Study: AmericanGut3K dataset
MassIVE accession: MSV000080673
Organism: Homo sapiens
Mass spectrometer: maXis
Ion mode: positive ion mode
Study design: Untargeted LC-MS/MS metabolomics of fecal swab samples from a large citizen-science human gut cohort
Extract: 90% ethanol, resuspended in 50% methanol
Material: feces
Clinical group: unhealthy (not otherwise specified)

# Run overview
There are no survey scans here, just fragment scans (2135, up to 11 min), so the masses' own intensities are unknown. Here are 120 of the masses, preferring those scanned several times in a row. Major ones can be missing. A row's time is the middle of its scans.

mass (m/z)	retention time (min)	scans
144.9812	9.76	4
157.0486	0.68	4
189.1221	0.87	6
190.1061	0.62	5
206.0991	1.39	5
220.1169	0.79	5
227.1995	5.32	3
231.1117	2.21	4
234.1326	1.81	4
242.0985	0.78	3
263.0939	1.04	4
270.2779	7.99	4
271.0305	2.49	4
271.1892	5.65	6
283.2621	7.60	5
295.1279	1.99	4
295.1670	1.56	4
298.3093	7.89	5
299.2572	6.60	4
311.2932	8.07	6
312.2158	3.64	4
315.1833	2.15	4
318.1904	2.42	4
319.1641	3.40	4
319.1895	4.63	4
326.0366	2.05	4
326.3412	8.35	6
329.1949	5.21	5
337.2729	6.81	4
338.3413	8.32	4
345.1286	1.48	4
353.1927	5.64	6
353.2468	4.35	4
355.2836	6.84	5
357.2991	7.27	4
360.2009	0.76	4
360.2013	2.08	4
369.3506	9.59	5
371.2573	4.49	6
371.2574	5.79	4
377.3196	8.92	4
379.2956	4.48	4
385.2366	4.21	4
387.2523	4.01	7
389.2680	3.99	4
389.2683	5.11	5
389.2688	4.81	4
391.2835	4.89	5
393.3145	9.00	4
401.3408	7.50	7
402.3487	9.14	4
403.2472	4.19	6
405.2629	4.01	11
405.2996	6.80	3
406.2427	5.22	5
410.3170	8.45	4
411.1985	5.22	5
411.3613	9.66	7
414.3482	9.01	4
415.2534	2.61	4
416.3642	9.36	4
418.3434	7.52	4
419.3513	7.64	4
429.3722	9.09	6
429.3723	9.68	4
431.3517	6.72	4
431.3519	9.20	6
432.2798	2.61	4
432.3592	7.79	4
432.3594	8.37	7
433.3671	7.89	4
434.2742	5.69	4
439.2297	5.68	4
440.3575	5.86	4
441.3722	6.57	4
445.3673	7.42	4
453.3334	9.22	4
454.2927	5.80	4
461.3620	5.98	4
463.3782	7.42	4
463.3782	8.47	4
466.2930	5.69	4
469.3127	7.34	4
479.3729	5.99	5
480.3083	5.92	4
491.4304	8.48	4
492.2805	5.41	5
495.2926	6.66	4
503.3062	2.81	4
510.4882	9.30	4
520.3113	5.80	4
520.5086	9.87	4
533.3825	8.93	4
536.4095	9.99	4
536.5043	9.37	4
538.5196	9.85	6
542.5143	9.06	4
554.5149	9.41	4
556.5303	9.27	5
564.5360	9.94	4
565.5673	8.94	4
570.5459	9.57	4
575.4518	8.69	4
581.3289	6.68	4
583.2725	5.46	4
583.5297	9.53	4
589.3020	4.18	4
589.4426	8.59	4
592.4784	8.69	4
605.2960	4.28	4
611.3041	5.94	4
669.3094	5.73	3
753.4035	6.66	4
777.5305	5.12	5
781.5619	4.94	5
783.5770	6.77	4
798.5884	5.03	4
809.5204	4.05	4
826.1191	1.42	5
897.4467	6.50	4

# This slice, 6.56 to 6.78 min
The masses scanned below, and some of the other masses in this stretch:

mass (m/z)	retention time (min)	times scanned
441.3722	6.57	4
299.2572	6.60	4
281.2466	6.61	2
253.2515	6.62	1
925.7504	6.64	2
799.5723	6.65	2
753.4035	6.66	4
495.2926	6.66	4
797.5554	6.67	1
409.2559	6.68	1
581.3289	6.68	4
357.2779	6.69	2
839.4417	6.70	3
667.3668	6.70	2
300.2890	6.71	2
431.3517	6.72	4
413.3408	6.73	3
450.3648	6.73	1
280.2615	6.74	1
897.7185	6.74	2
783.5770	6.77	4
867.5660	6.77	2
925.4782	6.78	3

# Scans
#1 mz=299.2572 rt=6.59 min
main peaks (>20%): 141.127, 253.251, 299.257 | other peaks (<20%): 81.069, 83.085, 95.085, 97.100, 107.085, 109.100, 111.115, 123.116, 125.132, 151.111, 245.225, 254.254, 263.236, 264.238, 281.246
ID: The ion is C18H35O3+. Likely class: Fatty Acyls.
Peak assignments: 81.069 C6H9+ | 83.085 C6H11+ | 95.085 C7H11+ | 97.100 C7H13+ | 107.085 C8H11+ | 109.100 C8H13+ | 111.115 C8H15+ | 123.116 C9H15+ | 125.132 C9H17+ | 141.127 C9H17O+ | 151.111 C10H15O+ | 245.225 C18H29+ loss of 3 H2O | 253.251 C17H33O+ loss of CH2O2 | 263.236 C18H31O+ loss of 2 H2O | 281.246 C18H33O2+ loss of H2O | 299.257 C18H35O3+ precursor

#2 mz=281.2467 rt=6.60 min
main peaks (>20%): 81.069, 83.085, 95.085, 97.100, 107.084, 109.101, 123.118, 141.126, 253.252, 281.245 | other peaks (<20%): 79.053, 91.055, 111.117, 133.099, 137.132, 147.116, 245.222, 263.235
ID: The ion is C18H33O2+.
Peak assignments: 79.053 C6H7+ | 81.069 C6H9+ | 83.085 C6H11+ | 91.055 C7H7+ | 95.085 C7H11+ | 97.100 C7H13+ | 107.084 C8H11+ | 109.101 C8H13+ | 111.117 C8H15+ | 123.118 C9H15+ | 137.132 C10H17+ | 141.126 C9H17O+ | 147.116 C11H15+ | 253.252 C17H33O+ loss of CO | 263.235 C18H31O+ loss of H2O | 281.245 C18H33O2+ precursor

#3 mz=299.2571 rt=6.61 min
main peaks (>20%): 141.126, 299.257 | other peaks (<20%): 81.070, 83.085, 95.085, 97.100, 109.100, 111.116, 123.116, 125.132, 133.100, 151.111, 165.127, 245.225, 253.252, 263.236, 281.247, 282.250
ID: The ion is C18H35O3+. Likely class: Fatty Acyls.
Peak assignments: 81.070 C6H9+ | 83.085 C6H11+ | 95.085 C7H11+ | 97.100 C7H13+ | 109.100 C8H13+ | 111.116 C8H15+ | 123.116 C9H15+ | 125.132 C9H17+ | 133.100 C10H13+ | 141.126 C9H17O+ | 151.111 C10H15O+ | 245.225 C18H29+ loss of 3 H2O | 253.252 C17H33O+ loss of CH2O2 | 263.236 C18H31O+ loss of 2 H2O | 281.247 C18H33O2+ loss of H2O | 299.257 C18H35O3+ precursor

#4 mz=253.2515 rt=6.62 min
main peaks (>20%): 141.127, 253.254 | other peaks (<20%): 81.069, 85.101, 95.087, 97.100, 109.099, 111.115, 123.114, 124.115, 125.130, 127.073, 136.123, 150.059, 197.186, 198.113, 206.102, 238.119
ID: Best ion formula, uncertain: C17H33O+.
Peak assignments: 81.069 C6H9+ | 85.101 C6H13+ | 97.100 C7H13+ | 111.115 C8H15+ | 125.130 C9H17+ | 141.127 C9H17O+ | 253.254 C17H33O+ precursor
Ranked candidates for C17H32O [M+H]+: heptadec-16-en-7-one, C=CCCCCCCCCC(=O)CCCCCC: 0.08 | heptadec-16-en-2-one, C=CCCCCCCCCCCCCCC(C)=O: 0.05 | heptadec-10-en-2-one, CCCCCCC=CCCCCCCCC(C)=O: 0.05 | other: 0.82

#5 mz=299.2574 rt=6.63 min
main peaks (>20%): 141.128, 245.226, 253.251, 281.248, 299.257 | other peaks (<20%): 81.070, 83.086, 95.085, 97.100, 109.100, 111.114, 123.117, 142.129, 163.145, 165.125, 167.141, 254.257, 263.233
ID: The ion is C18H35O3+.
Peak assignments: 81.070 C6H9+ | 83.086 C6H11+ | 95.085 C7H11+ | 97.100 C7H13+ | 109.100 C8H13+ | 123.117 C9H15+ | 141.128 C9H17O+ | 167.141 C11H19O+ | 245.226 C18H29+ loss of 3 H2O | 253.251 C17H33O+ loss of CH2O2 | 263.233 C18H31O+ loss of 2 H2O | 281.248 C18H33O2+ loss of H2O | 299.257 C18H35O3+ precursor

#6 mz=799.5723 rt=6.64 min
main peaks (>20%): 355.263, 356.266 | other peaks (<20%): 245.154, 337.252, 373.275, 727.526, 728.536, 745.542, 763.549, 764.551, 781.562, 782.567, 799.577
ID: [M+H]+ of C48H78O9; a weak lead is CC(CCC(=O)OC1CCC2(C)C(C1)CC(O)C1C2CC(O)C2(C)C(C(C)CCC(=O)O)CCC12)C1CCC2C3C(O)CC4CC(O)CCC4(C)C3CC(O)C12C or something close to it.
Peak assignments: 245.154 C16H21O2+ | 337.252 C24H33O+ | 355.263 C24H35O2+ | 373.275 C24H37O3+ | 727.526 C48H71O5+ | 745.542 C48H73O6+ loss of 3 H2O | 763.549 C48H75O7+ loss of 2 H2O | 781.562 C48H77O8+ loss of H2O | 799.577 C48H79O9+ precursor
Ranked candidates for C48H78O9 [M+H]+: CC(CCC(=O)OC1CCC2(C)C(C1)CC(O)C1C2CC(O)C2(C)C(C(C)CCC(=O)O)CCC12)C1CCC2C3C(O)CC4CC(O)CCC4(C)C3CC(O)C12C: 0.43 | CC(CCC(=O)OC(=O)CCC(C)C1CCC2C3C(O)CC4CC(O)CCC4(C)C3CC(O)C12C)C1CCC2C3C(O)CC4CC(O)CCC4(C)C3CC(O)C12C: 0.07 | other: 0.50

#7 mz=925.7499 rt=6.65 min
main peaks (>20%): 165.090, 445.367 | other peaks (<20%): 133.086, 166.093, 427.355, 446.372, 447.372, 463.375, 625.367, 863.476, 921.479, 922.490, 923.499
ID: Best ion formula, uncertain: C58H101O8+. Likely class: Prenol lipids.
Peak assignments: 165.090 C10H13O2+ | 427.355 C29H47O2+ | 445.367 C29H49O3+ | 463.375 C29H51O4+

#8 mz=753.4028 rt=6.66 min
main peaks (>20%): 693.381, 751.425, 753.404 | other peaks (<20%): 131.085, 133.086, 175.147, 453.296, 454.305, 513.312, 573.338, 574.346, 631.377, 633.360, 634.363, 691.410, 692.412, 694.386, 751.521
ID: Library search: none. No confident formula. Precursor loses C2H4O2 to 693.381, C6H12O6 to 573.338. Small ions: 131.085 C10H11+.

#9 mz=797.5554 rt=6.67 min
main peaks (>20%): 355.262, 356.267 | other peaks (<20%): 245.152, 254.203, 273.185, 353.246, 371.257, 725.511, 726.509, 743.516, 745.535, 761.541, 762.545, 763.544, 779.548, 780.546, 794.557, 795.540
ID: Best ion formula, uncertain: C48H77O9+.
Peak assignments: 245.152 C16H21O2+ | 273.185 C18H25O2+ | 353.246 C24H33O2+ | 355.262 C24H35O2+ | 371.257 C24H35O3+ | 725.511 C48H69O5+ | 743.516 C48H71O6+ loss of 3 H2O | 779.548 C48H75O8+ loss of H2O

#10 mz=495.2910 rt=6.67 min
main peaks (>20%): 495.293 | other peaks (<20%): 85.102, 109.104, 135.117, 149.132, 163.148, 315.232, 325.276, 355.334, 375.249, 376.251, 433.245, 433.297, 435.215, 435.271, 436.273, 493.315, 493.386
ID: Best ion formula, uncertain: C25H44NaO8+. This scan alone may not settle the call.
Peak assignments: 135.117 C10H15+ | 149.132 C11H17+ | 163.148 C12H19+ | 495.293 C25H44NaO8+ precursor

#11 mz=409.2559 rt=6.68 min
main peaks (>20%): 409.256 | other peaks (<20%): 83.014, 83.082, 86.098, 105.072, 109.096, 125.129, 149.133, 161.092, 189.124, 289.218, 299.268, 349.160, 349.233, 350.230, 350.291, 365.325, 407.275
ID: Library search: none. No confident formula. Precursor loses C2H4O2 to 349.233. Small ions: 83.014 C4H3O2+.

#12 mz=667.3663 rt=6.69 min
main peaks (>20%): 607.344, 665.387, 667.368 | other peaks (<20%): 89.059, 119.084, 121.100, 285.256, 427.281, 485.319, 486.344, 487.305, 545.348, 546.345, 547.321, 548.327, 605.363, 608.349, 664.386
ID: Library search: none. No confident formula. Precursor loses C2H4O2 to 607.344, C6H12O6 to 487.305. Small ions: 121.100 C9H13+, 89.059 C4H9O2+.

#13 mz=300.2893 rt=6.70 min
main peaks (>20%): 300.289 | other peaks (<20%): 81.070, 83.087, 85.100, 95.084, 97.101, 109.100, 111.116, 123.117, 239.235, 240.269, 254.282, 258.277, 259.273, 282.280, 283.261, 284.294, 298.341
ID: The ion is C18H38NO2+. Likely class: Organonitrogen compounds.
Peak assignments: 81.070 C6H9+ | 85.100 C6H13+ | 95.084 C7H11+ | 97.101 C7H13+ | 109.100 C8H13+ | 111.116 C8H15+ | 123.117 C9H15+ | 239.235 C16H31O+ loss of C2H7NO | 240.269 C16H34N+ loss of C2H4O2 | 254.282 C17H36N+ loss of CH2O2 | 258.277 C16H36NO+ loss of C2H2O | 282.280 C18H36NO+ loss of H2O | 283.261 C18H35O2+ loss of NH3 | 300.289 C18H38NO2+ precursor

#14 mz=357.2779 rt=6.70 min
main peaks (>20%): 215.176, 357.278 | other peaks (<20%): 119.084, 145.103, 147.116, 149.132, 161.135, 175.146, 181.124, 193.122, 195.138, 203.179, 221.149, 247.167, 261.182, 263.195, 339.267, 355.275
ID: The ion is C24H37O2+. Possibly formed in the source.

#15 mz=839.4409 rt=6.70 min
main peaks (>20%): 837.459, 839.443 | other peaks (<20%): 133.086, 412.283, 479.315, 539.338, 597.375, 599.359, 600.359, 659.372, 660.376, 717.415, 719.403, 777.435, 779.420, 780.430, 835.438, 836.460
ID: Best ion formula, uncertain: C41H68NaO16+. This scan alone may not settle the call.
Peak assignments: 133.086 C6H13O3+ | 479.315 C24H47O9+ | 539.338 C26H51O11+ | 597.375 C34H54NaO7+ | 599.359 C28H55O13+ | 659.372 C35H56NaO10+ | 719.403 C39H59O12+ | 777.435 C40H66NaO13+ loss of CH2O3 | 839.443 C41H68NaO16+ precursor

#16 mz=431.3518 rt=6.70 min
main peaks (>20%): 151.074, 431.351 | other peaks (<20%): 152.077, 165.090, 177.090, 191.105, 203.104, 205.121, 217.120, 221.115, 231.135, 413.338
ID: The ion is C28H47O3+. Likely class: Prenol lipids.
Peak assignments: 151.074 C9H11O2+ | 165.090 C10H13O2+ | 177.090 C11H13O2+ | 191.105 C12H15O2+ | 203.104 C13H15O2+ | 205.121 C13H17O2+ | 217.120 C14H17O2+ | 221.115 C13H17O3+ | 231.135 C15H19O2+ | 413.338 C28H45O2+ loss of H2O | 431.351 C28H47O3+ precursor

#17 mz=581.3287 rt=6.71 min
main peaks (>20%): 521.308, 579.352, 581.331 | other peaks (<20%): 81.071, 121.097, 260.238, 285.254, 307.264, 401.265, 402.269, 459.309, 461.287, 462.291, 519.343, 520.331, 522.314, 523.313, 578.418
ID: Best ion formula, uncertain: C29H50NaO10+.
Peak assignments: 81.071 C6H9+ | 307.264 C20H35O2+ | 401.265 C23H38NaO4+ | 581.331 C29H50NaO10+ precursor

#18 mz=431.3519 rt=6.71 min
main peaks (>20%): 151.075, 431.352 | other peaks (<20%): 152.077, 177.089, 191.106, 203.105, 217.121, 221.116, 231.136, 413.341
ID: The ion is C28H47O3+. Likely class: Prenol lipids.
Peak assignments: 151.075 C9H11O2+ | 177.089 C11H13O2+ | 191.106 C12H15O2+ | 203.105 C13H15O2+ | 217.121 C14H17O2+ | 221.116 C13H17O3+ | 231.136 C15H19O2+ | 413.341 C28H45O2+ loss of H2O | 431.352 C28H47O3+ precursor

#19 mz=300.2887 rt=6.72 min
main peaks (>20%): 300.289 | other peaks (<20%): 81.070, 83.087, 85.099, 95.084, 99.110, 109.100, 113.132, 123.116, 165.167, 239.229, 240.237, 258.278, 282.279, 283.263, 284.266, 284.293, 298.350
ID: Likely Palmitoylethanolamide, CCCCCCCCCCCCCCCC(=O)NCCO or a close isomer (C18H37NO2, [M+H]+). Likely class: Organonitrogen compounds.
Peak assignments: 81.070 C6H9+ | 95.084 C7H11+ | 109.100 C8H13+ | 113.132 C8H17+ | 123.116 C9H15+ | 258.278 C16H36NO+ loss of C2H2O | 282.279 C18H36NO+ loss of H2O | 283.263 C18H35O2+ loss of NH3 | 300.289 C18H38NO2+ precursor

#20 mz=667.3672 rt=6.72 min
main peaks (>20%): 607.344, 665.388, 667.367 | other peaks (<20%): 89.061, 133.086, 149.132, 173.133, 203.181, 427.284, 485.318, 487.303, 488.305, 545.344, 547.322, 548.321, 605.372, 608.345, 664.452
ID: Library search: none. No confident formula. Precursor loses C2H4O2 to 607.344, C6H12O6 to 487.303. Small ions: 149.132 C11H17+, 89.061 C4H9O2+.

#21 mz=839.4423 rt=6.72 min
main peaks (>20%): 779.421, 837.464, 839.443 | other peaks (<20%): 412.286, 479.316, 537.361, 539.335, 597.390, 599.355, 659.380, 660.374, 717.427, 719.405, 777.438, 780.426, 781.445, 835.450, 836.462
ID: Best ion formula, uncertain: C41H68NaO16+. This scan alone may not settle the call.
Peak assignments: 479.316 C24H47O9+ | 537.361 C27H53O10+ | 599.355 C33H52NaO8+ | 659.380 C30H59O15+ | 717.427 C33H65O16+ | 777.438 C40H66NaO13+ loss of CH2O3 | 839.443 C41H68NaO16+ precursor

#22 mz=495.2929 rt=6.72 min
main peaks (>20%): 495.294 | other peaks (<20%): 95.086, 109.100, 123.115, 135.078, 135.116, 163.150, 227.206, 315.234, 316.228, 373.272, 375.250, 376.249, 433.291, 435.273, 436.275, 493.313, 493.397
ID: Best ion formula, uncertain: C25H44NaO8+. This scan alone may not settle the call.
Peak assignments: 95.086 C7H11+ | 109.100 C8H13+ | 123.115 C9H15+ | 135.078 C7H12NaO+ | 135.116 C10H15+ | 433.291 C24H42NaO5+ loss of CH2O3 | 495.294 C25H44NaO8+ precursor

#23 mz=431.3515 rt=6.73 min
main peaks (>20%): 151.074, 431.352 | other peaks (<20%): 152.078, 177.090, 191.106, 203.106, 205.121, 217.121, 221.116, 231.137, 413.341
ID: The ion is C28H47O3+. Likely class: Prenol lipids.
Peak assignments: 151.074 C9H11O2+ | 177.090 C11H13O2+ | 191.106 C12H15O2+ | 203.106 C13H15O2+ | 205.121 C13H17O2+ | 217.121 C14H17O2+ | 221.116 C13H17O3+ | 231.137 C15H19O2+ | 413.341 C28H45O2+ loss of H2O | 431.352 C28H47O3+ precursor

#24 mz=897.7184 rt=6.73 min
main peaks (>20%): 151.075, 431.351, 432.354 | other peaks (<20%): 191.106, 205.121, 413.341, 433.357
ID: Best ion formula, uncertain: C56H97O8+.
Peak assignments: 151.075 C9H11O2+ | 191.106 C12H15O2+ | 205.121 C13H17O2+ | 413.341 C28H45O2+ | 431.351 C28H47O3+

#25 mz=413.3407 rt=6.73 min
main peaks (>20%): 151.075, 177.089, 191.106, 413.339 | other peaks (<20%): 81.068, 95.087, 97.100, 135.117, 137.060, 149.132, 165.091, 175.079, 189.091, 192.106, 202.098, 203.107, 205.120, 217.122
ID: [M+H]+ of C28H44O2; a weak lead is CC(C)=CCCC(C)CCCC(C)=CCCC1(C)CCc2cc(O)c(C)c(C)c2O1 or something close to it. Likely class: Prenol lipids.
Peak assignments: 81.068 C6H9+ | 97.100 C7H13+ | 135.117 C10H15+ | 137.060 C8H9O2+ | 149.132 C11H17+ | 151.075 C9H11O2+ | 165.091 C10H13O2+ | 177.089 C11H13O2+ | 189.091 C12H13O2+ | 191.106 C12H15O2+ | 203.107 C13H15O2+ | 205.120 C13H17O2+ | 217.122 C14H17O2+ | 413.339 C28H45O2+ precursor
Ranked candidates for C28H44O2 [M+H]+: CC(C)=CCCC(C)CCCC(C)=CCCC1(C)CCc2cc(O)c(C)c(C)c2O1: 0.37 | CC(=CCCC1(C)CCc2c(C)c(O)cc(C)c2O1)CCC=C(C)CCCC(C)C: 0.20 | C=CC(C(C)CCC=C(C)CCCC(C)C)C1(C)CCc2c(C)c(O)cc(C)c2O1: 0.03 | other: 0.40

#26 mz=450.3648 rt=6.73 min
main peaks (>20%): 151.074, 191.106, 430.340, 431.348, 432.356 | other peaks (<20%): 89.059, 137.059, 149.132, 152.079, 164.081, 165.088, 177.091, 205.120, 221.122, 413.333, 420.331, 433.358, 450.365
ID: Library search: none. Formula candidates: C26H48N3O3+ 0.12. Small ions: 149.132 C11H17+, 89.059 C4H9O2+.

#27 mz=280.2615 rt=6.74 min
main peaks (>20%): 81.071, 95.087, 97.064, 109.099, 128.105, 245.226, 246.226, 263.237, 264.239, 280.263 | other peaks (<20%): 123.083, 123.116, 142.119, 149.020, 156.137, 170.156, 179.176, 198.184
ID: Likely the lipid FA 18:2 amide (C18H33NO, [M+H]+).
Peak assignments: 97.064 C6H9O+ | 109.099 C8H13+ | 123.116 C9H15+ | 128.105 C7H14NO+ | 156.137 C9H18NO+ | 198.184 C12H24NO+ loss of C6H10 | 245.226 C18H29+ loss of H2O + NH3 | 263.237 C18H31O+ loss of NH3 | 280.263 C18H34NO+ precursor

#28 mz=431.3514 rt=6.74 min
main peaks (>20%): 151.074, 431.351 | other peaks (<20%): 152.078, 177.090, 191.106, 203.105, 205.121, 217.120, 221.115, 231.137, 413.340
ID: The ion is C28H47O3+. Likely class: Prenol lipids.
Peak assignments: 151.074 C9H11O2+ | 177.090 C11H13O2+ | 191.106 C12H15O2+ | 203.105 C13H15O2+ | 205.121 C13H17O2+ | 217.120 C14H17O2+ | 221.115 C13H17O3+ | 231.137 C15H19O2+ | 413.340 C28H45O2+ loss of H2O | 431.351 C28H47O3+ precursor

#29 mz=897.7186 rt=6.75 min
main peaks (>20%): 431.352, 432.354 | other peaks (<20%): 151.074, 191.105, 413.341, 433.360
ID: Best ion formula, uncertain: C56H97O8+.
Peak assignments: 151.074 C9H11O2+ | 191.105 C12H15O2+ | 413.341 C28H45O2+ | 431.352 C28H47O3+

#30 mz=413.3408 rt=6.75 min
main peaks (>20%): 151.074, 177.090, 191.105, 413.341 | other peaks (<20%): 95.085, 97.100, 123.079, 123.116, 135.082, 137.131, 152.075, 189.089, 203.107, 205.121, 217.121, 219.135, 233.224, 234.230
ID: [M+H]+ of C28H44O2; a weak lead is CC(C)=CCCC(C)CCCC(C)=CCCC1(C)CCc2cc(O)c(C)c(C)c2O1 or something close to it. Likely class: Prenol lipids.
Peak assignments: 95.085 C7H11+ | 97.100 C7H13+ | 123.079 C8H11O+ | 123.116 C9H15+ | 137.131 C10H17+ | 151.074 C9H11O2+ | 177.090 C11H13O2+ | 189.089 C12H13O2+ | 191.105 C12H15O2+ | 203.107 C13H15O2+ | 205.121 C13H17O2+ | 217.121 C14H17O2+ | 219.135 C14H19O2+ | 233.224 C17H29+ | 413.341 C28H45O2+ precursor
Ranked candidates for C28H44O2 [M+H]+: CC(C)=CCCC(C)CCCC(C)=CCCC1(C)CCc2cc(O)c(C)c(C)c2O1: 0.37 | CC(=CCCC1(C)CCc2c(C)c(O)cc(C)c2O1)CCC=C(C)CCCC(C)C: 0.20 | C=CC(C(C)CCC=C(C)CCCC(C)C)C1(C)CCc2c(C)c(O)cc(C)c2O1: 0.03 | other: 0.40

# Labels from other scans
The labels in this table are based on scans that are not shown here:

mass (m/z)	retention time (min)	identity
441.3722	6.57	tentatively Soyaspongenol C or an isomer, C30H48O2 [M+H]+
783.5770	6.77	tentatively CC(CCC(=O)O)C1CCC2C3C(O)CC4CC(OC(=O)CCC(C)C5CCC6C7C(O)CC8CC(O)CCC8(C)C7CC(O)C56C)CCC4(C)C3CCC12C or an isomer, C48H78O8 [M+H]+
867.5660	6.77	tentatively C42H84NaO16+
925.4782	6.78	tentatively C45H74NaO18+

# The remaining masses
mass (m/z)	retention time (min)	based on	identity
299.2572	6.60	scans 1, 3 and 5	C18H35O3+
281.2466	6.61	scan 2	C18H33O2+
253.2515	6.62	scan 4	tentatively C17H33O+
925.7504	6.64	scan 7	tentatively C58H101O8+
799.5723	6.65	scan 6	tentatively CC(CCC(=O)OC1CCC2(C)C(C1)CC(O)C1C2CC(O)C2(C)C(C(C)CCC(=O)O)CCC12)C1CCC2C3C(O)CC4CC(O)CCC4(C)C3CC(O)C12C or an isomer, C48H78O9 [M+H]+
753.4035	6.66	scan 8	no label
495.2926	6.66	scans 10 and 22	tentatively C25H44NaO8+
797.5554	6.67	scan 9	tentatively C48H77O9+
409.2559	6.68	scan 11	no label
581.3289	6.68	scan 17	tentatively C29H50NaO10+
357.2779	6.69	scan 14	probably C24H37O2+
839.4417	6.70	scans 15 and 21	tentatively C41H68NaO16+
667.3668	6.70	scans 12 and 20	no label
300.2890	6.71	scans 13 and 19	likely Palmitoylethanolamide or an isomer, C18H37NO2 [M+H]+
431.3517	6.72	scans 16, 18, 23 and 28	C28H47O3+
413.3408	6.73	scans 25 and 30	tentatively CC(C)=CCCC(C)CCCC(C)=CCCC1(C)CCc2cc(O)c(C)c(C)c2O1 or an isomer, C28H44O2 [M+H]+
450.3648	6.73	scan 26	no label
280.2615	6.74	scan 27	likely FA 18:2 amide, C18H33NO [M+H]+
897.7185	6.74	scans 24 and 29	tentatively C56H97O8+